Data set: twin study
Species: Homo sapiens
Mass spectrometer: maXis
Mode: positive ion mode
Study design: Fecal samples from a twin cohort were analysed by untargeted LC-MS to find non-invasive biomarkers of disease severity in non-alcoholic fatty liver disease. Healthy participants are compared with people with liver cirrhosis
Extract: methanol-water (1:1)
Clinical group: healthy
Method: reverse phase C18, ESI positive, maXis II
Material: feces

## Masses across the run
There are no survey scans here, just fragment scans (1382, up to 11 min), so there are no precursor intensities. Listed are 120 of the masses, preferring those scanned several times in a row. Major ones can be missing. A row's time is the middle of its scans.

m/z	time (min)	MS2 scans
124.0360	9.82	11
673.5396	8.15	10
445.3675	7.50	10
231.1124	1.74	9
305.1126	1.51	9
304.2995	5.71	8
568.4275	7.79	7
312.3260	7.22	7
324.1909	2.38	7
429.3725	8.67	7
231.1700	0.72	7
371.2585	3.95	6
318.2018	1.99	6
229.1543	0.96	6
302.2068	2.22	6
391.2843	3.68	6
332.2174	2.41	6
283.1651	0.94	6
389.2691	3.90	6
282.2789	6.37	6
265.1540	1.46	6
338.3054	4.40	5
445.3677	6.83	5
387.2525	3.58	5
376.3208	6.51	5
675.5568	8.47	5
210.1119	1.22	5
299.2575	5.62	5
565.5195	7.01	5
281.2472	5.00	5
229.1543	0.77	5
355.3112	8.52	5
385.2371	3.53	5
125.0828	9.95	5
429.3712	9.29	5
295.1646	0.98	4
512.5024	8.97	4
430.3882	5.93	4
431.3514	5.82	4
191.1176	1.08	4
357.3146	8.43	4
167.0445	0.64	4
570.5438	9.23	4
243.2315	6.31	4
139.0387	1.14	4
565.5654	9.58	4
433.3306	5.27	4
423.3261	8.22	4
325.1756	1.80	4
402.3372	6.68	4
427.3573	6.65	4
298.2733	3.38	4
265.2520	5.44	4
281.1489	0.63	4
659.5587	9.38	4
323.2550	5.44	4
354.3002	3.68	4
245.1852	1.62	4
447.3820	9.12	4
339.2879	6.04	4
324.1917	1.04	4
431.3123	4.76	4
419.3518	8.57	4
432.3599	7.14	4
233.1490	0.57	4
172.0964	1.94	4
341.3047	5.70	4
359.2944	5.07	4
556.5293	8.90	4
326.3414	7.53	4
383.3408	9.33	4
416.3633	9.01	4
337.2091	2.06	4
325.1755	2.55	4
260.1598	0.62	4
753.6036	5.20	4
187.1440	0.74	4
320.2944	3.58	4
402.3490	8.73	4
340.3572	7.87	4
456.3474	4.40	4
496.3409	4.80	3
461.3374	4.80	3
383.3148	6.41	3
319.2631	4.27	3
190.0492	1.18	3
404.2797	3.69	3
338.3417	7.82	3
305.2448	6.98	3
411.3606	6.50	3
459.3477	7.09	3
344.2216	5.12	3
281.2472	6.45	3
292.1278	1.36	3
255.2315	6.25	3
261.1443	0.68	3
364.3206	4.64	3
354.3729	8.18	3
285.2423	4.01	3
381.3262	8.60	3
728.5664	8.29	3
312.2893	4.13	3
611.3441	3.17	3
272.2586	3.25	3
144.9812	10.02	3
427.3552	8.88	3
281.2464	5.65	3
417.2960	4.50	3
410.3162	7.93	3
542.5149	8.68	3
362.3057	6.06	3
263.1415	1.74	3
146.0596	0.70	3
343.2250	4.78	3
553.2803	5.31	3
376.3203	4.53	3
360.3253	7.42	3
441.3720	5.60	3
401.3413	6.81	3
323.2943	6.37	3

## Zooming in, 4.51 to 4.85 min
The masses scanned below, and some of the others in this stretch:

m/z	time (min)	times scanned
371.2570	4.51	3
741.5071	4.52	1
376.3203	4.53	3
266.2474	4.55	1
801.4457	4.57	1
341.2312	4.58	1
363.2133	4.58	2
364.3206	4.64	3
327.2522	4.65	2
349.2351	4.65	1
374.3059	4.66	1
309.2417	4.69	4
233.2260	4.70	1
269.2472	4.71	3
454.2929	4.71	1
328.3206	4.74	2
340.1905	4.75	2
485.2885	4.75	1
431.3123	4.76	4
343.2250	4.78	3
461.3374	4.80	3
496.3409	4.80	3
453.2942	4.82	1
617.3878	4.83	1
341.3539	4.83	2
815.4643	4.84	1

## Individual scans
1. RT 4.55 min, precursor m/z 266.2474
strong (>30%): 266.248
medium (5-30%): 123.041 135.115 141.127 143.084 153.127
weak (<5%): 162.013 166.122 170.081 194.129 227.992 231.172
Ion formula C17H32NO+; adduct and structure open.

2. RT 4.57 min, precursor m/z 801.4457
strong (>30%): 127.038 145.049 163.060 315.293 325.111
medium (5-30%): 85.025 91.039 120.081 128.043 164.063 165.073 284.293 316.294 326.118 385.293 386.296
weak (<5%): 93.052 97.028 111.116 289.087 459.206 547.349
Tentative composition C41H69O13S+.
Peak formulas, by exact mass: 547.349 = C28H51O10+; 165.073 = C10H13S+; 163.060 = C6H11O5+; 145.049 = C6H9O4+; 127.038 = C6H7O3+; 111.116 = C8H15+; 97.028 = C5H5O2+; 91.039 = C3H7O3+

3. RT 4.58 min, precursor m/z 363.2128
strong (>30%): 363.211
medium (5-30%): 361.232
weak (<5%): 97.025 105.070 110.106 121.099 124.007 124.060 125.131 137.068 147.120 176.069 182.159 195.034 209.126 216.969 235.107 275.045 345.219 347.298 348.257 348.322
Tentative composition C19H32NaO5+. Another ion of the same compound would help confirm this.

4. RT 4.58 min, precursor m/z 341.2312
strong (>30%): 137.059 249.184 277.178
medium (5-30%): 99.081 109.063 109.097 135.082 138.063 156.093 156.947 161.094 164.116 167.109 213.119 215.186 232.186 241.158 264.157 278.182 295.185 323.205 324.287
Tentative composition C19H33O5+.
Structure candidates for C19H32O5 [M+H]+, most likely first: C=C1C(=O)OC(CCCCCCCCCC)C1C(O)C(=O)OCC, p=14%; CCC=C(C)C=CCCCC1(OC)CCC(C(C)C(=O)OC)OO1, p=8%; 11-(4-hydroxy-3-methoxyphenyl)-7-methoxyundecane-1,9-diol, COc1cc(CCC(O)CC(CCCCCCO)OC)ccc1O, p=4%; none of these, p=74%
Peak formulas, by exact mass: 277.178 = C17H25O3+; 249.184 = C16H25O2+ (loss of C3H8O3); 241.158 = C17H21O+; 137.059 = C8H9O2+; 99.081 = C6H11O+

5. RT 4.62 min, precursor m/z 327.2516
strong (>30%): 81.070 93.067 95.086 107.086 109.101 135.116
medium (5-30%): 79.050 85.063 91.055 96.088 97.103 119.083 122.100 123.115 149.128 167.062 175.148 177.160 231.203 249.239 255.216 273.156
Ion formula C19H35O4+; adduct and structure open. A better scan would help confirm this.
Peak formulas, by exact mass: 175.148 = C13H19+; 135.116 = C10H15+; 109.101 = C8H13+; 107.086 = C8H11+; 95.086 = C7H11+; 91.055 = C7H7+; 81.070 = C6H9+

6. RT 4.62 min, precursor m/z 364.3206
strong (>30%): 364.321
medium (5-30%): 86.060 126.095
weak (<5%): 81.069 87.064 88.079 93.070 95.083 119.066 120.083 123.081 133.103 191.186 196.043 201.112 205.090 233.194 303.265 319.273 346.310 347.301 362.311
Ion formula C23H42NO2+; adduct and structure open.

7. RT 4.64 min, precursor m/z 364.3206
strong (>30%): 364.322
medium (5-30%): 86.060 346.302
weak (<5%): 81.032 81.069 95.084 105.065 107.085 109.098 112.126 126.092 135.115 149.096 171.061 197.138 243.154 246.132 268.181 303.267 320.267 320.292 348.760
Tentative composition C23H42NO2+.

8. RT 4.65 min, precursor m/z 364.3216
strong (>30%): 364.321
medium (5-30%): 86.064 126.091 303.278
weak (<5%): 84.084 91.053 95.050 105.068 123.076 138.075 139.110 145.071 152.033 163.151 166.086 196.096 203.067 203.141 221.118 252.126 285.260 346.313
Tentative composition C23H42NO2+.

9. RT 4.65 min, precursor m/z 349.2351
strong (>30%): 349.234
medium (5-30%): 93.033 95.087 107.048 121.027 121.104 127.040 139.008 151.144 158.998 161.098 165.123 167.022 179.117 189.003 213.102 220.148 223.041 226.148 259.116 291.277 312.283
Tentative composition C21H33O4+. A better scan would help confirm this.

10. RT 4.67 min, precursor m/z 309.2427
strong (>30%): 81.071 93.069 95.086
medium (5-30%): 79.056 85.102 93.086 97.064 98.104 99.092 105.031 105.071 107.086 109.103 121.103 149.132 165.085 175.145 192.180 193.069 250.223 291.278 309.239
Ion formula C19H33O3+; adduct and structure open.
Peak formulas, by exact mass: 309.239 = C19H33O3+ precursor; 149.132 = C11H17+; 107.086 = C8H11+; 105.071 = C8H9+; 97.064 = C6H9O+; 95.086 = C7H11+; 93.069 = C7H9+; 85.102 = C6H13+; 81.071 = C6H9+

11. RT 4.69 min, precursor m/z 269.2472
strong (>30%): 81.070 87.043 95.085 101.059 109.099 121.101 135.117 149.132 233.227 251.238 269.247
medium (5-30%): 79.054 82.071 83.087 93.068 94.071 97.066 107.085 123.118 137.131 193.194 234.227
Ion formula C17H33O2+; adduct and structure open.
Peak formulas, by exact mass: 269.247 = C17H33O2+ precursor; 251.238 = C17H31O+ (loss of H2O); 233.227 = C17H29+ (loss of 2 H2O); 193.194 = C14H25+ (loss of C3H8O2); 137.131 = C10H17+; 135.117 = C10H15+; 121.101 = C9H13+; 107.085 = C8H11+; 101.059 = C5H9O2+; 95.085 = C7H11+; 87.043 = C4H7O2+; 81.070 = C6H9+; 79.054 = C6H7+

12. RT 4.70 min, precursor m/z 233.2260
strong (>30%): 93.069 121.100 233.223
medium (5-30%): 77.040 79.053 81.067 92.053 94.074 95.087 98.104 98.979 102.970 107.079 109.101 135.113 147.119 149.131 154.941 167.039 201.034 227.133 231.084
Low-mass fragments fit 109.101 C8H13+.

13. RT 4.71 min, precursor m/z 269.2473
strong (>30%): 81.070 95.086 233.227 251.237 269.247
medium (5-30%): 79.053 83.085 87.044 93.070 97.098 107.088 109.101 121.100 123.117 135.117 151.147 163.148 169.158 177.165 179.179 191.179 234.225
Ion formula C17H33O2+; adduct and structure open.
Peak formulas, by exact mass: 269.247 = C17H33O2+ precursor; 251.237 = C17H31O+ (loss of H2O); 233.227 = C17H29+ (loss of 2 H2O); 191.179 = C14H23+; 179.179 = C13H23+ (loss of C4H10O2); 169.158 = C11H21O+; 151.147 = C11H19+; 135.117 = C10H15+; 123.117 = C9H15+; 121.100 = C9H13+; 109.101 = C8H13+; 95.086 = C7H11+; 93.070 = C7H9+; 87.044 = C4H7O2+; 83.085 = C6H11+; 81.070 = C6H9+

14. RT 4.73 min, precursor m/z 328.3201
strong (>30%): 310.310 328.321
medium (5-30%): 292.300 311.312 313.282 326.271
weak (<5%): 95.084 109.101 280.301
Ion C20H42NO2+, likely [M+H]+ of C20H41NO2; structure open.
Peak formulas, by exact mass: 328.321 = C20H42NO2+ precursor; 310.310 = C20H40NO+ (loss of H2O); 292.300 = C20H38N+ (loss of 2 H2O); 280.301 = C19H38N+ (loss of CH4O2); 109.101 = C8H13+

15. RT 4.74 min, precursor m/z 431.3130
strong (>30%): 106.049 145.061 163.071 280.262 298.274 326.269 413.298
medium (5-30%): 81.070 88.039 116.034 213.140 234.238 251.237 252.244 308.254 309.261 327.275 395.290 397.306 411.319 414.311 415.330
Ion C22H43N2O6+, likely [M+H]+ of C22H42N2O6; structure open. Likely class: Carboxylic acids and derivatives.
Structure candidates for C22H42N2O6 [M+H]+, most likely first: N-3-hydroxy-13-methyl-hexadecanoyl glycyl-serine, CC(C)CCCCCCCCCCCC(O)CC(=O)NCC(=O)NC(CO)C(=O)O, p=46%; CCCCCCCCCCCCCCC(O)CC(=O)NCC(=O)NC(CO)C(=O)O (in silico), p=4%; none of these, p=50%
Peak formulas, by exact mass: 413.298 = C22H41N2O5+ (loss of H2O); 395.290 = C22H39N2O4+ (loss of 2 H2O); 326.269 = C19H36NO3+; 298.274 = C18H36NO2+; 280.262 = C18H34NO+; 251.237 = C17H31O+; 163.071 = C5H11N2O4+; 145.061 = C5H9N2O3+; 116.034 = C4H6NO3+; 106.049 = C3H8NO3+; 88.039 = C3H6NO2+; 81.070 = C6H9+

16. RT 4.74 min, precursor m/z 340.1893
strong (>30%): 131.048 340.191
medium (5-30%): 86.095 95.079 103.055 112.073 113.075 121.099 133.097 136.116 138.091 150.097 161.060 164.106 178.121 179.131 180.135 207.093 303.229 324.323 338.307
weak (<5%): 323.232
Tentative composition C21H26NO3+. A better scan would help confirm this.

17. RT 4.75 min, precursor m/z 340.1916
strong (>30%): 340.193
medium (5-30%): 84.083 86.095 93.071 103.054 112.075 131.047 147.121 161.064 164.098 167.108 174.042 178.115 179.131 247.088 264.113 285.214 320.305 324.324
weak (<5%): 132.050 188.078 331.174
Low-mass fragments fit 103.054 C8H7+.

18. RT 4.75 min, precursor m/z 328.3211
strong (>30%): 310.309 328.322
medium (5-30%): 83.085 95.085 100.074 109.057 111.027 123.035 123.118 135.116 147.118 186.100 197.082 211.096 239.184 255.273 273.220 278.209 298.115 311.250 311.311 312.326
Ion formula C20H42NO2+; adduct and structure open.
Peak formulas, by exact mass: 328.322 = C20H42NO2+ precursor; 310.309 = C20H40NO+ (loss of H2O); 147.118 = C11H15+; 135.116 = C10H15+; 95.085 = C7H11+; 83.085 = C6H11+

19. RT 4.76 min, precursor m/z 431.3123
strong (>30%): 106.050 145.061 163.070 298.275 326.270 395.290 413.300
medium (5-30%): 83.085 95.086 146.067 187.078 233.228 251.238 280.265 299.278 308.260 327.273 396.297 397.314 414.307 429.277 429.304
Ion C22H43N2O6+, likely [M+H]+ of C22H42N2O6; structure open. Likely class: Carboxylic acids and derivatives.
Structure candidates for C22H42N2O6 [M+H]+, most likely first: N-3-hydroxy-13-methyl-hexadecanoyl glycyl-serine, CC(C)CCCCCCCCCCCC(O)CC(=O)NCC(=O)NC(CO)C(=O)O, p=46%; CCCCCCCCCCCCCCC(O)CC(=O)NCC(=O)NC(CO)C(=O)O (in silico), p=4%; none of these, p=50%
Peak formulas, by exact mass: 413.300 = C22H41N2O5+ (loss of H2O); 395.290 = C22H39N2O4+ (loss of 2 H2O); 326.270 = C19H36NO3+; 308.260 = C19H34NO2+; 298.275 = C18H36NO2+; 280.265 = C18H34NO+; 163.070 = C5H11N2O4+; 145.061 = C5H9N2O3+; 106.050 = C3H8NO3+; 95.086 = C7H11+; 83.085 = C6H11+

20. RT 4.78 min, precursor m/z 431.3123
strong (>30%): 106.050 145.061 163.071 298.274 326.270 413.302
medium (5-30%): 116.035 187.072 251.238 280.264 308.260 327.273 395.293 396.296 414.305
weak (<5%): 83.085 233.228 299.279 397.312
Ion C22H43N2O6+, likely [M+H]+ of C22H42N2O6; structure open. Likely class: Carboxylic acids and derivatives.
Structure candidates for C22H42N2O6 [M+H]+, most likely first: N-3-hydroxy-13-methyl-hexadecanoyl glycyl-serine, CC(C)CCCCCCCCCCCC(O)CC(=O)NCC(=O)NC(CO)C(=O)O, p=46%; CCCCCCCCCCCCCCC(O)CC(=O)NCC(=O)NC(CO)C(=O)O (in silico), p=4%; none of these, p=50%
Peak formulas, by exact mass: 413.302 = C22H41N2O5+ (loss of H2O); 326.270 = C19H36NO3+; 308.260 = C19H34NO2+; 298.274 = C18H36NO2+; 280.264 = C18H34NO+; 251.238 = C17H31O+; 187.072 = C7H11N2O4+; 163.071 = C5H11N2O4+; 145.061 = C5H9N2O3+; 116.035 = C4H6NO3+; 106.050 = C3H8NO3+; 83.085 = C6H11+

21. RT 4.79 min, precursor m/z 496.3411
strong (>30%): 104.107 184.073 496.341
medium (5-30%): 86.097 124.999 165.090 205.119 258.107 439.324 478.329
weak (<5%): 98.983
Lipid: LPC 16:0 (C24H50NO7P, [M+H]+).
Peak formulas, by exact mass: 496.341 = C24H51NO7P+ precursor; 478.329 = C24H49NO6P+ (loss of H2O); 184.073 = C5H15NO4P+; 165.090 = C10H13O2+; 124.999 = C2H6O4P+; 104.107 = C5H14NO+; 98.983 = H4O4P+; 86.097 = C5H12N+

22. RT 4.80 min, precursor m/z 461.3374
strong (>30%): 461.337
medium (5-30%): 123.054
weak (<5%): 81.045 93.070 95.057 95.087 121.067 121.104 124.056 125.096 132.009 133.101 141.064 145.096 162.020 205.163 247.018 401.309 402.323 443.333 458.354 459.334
Ion formula C27H45N2O4+; adduct and structure open.
Structure candidates for C27H44N2O4 [M+H]+, most likely first: CCCCCCCCC=CCCCCCCCC(=O)OCC1COC(C)(c2cnccn2)O1, p=19%; CCCCCCCCC=CCCCCCCCC(=O)OC1COC(C)(c2cnccn2)OC1, p=16%; none of these, p=65%
Peak formulas, by exact mass: 145.096 = C6H13N2O2+; 133.101 = C10H13+; 125.096 = C8H13O+; 123.054 = C6H7N2O+; 93.070 = C7H9+; 81.045 = C4H5N2+

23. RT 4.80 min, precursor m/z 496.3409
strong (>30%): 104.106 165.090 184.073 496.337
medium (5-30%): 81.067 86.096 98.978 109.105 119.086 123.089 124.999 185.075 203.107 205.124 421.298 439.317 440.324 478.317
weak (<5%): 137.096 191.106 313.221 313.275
LPC 16:0, C24H50NO7P, [M+H]+; lysophosphatidylcholine by its class-specific fragments.
Peak formulas, by exact mass: 496.337 = C24H51NO7P+ precursor; 439.317 = C22H48O6P+ (loss of C2H3NO); 203.107 = C13H15O2+; 191.106 = C12H15O2+; 184.073 = C5H15NO4P+; 165.090 = C10H13O2+; 137.096 = C9H13O+; 124.999 = C2H6O4P+; 119.086 = C9H11+; 104.106 = C5H14NO+; 86.096 = C5H12N+

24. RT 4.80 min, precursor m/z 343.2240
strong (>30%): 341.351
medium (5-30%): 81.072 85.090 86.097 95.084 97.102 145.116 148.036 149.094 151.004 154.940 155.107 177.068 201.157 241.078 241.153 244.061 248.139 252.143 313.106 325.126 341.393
Low-mass fragments fit 97.102 C7H13+, 86.097 C5H12N+.

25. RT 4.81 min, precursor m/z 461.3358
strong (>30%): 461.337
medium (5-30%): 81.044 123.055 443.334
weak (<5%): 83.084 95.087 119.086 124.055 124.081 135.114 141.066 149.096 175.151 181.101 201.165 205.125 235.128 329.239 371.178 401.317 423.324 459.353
Tentative composition C27H45N2O4+.
Peak formulas, by exact mass: 461.337 = C27H45N2O4+ precursor; 401.317 = C25H41N2O2+ (loss of C2H4O2); 201.165 = C15H21+; 181.101 = C14H13+; 149.096 = C10H13O+; 141.066 = C6H9N2O2+; 123.055 = C6H7N2O+; 119.086 = C9H11+; 81.044 = C4H5N2+

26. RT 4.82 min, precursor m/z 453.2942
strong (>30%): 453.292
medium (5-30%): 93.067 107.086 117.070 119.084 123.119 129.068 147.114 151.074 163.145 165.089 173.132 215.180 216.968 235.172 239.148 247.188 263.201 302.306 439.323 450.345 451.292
Elutes with scan 15, and together they fit one molecule, C22H42N2O6, as [M+H]+ there and [M+Na]+ here. That would make the ion C22H42N2NaO6+.
Peak formulas, by exact mass: 453.292 = C22H42N2NaO6+ precursor; 302.306 = C18H40NO2+; 263.201 = C17H27O2+; 239.148 = C10H23O6+; 215.180 = C16H23+; 173.132 = C13H17+; 165.089 = C8H14NaO2+; 151.074 = C9H11O2+; 119.084 = C9H11+; 117.070 = C9H9+; 107.086 = C8H11+

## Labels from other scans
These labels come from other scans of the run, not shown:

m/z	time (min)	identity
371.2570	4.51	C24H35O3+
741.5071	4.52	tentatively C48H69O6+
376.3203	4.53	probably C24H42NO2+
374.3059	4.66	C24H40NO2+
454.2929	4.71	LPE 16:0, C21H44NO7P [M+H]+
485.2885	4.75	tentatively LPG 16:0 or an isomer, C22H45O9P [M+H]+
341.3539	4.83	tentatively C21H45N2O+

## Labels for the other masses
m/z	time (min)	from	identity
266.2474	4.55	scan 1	probably C17H32NO+
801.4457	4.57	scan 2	tentatively C41H69O13S+
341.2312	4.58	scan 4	tentatively C19H33O5+
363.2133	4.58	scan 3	tentatively C19H32NaO5+
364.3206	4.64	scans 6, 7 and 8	probably C23H42NO2+
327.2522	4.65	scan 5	probably C19H35O4+
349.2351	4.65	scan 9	tentatively C21H33O4+
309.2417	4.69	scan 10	C19H33O3+
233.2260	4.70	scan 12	unknown
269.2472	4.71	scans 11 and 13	C17H33O2+
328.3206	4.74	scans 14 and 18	probably C20H41NO2 [M+H]+
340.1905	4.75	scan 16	tentatively C21H26NO3+
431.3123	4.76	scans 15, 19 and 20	probably C22H42N2O6 [M+H]+
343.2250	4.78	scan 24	unknown
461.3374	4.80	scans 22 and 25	C27H45N2O4+
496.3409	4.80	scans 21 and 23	LPC 16:0, C24H50NO7P [M+H]+
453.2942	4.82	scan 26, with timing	probably [M+Na]+ of the molecule that gives 431.3123 (C22H42N2O6)
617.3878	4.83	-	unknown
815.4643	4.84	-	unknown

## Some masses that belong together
- At 4.76 min, 2 masses probably come from one molecule, C22H42N2O6: 431.3123 [M+H]+ and 453.2942 [M+Na]+.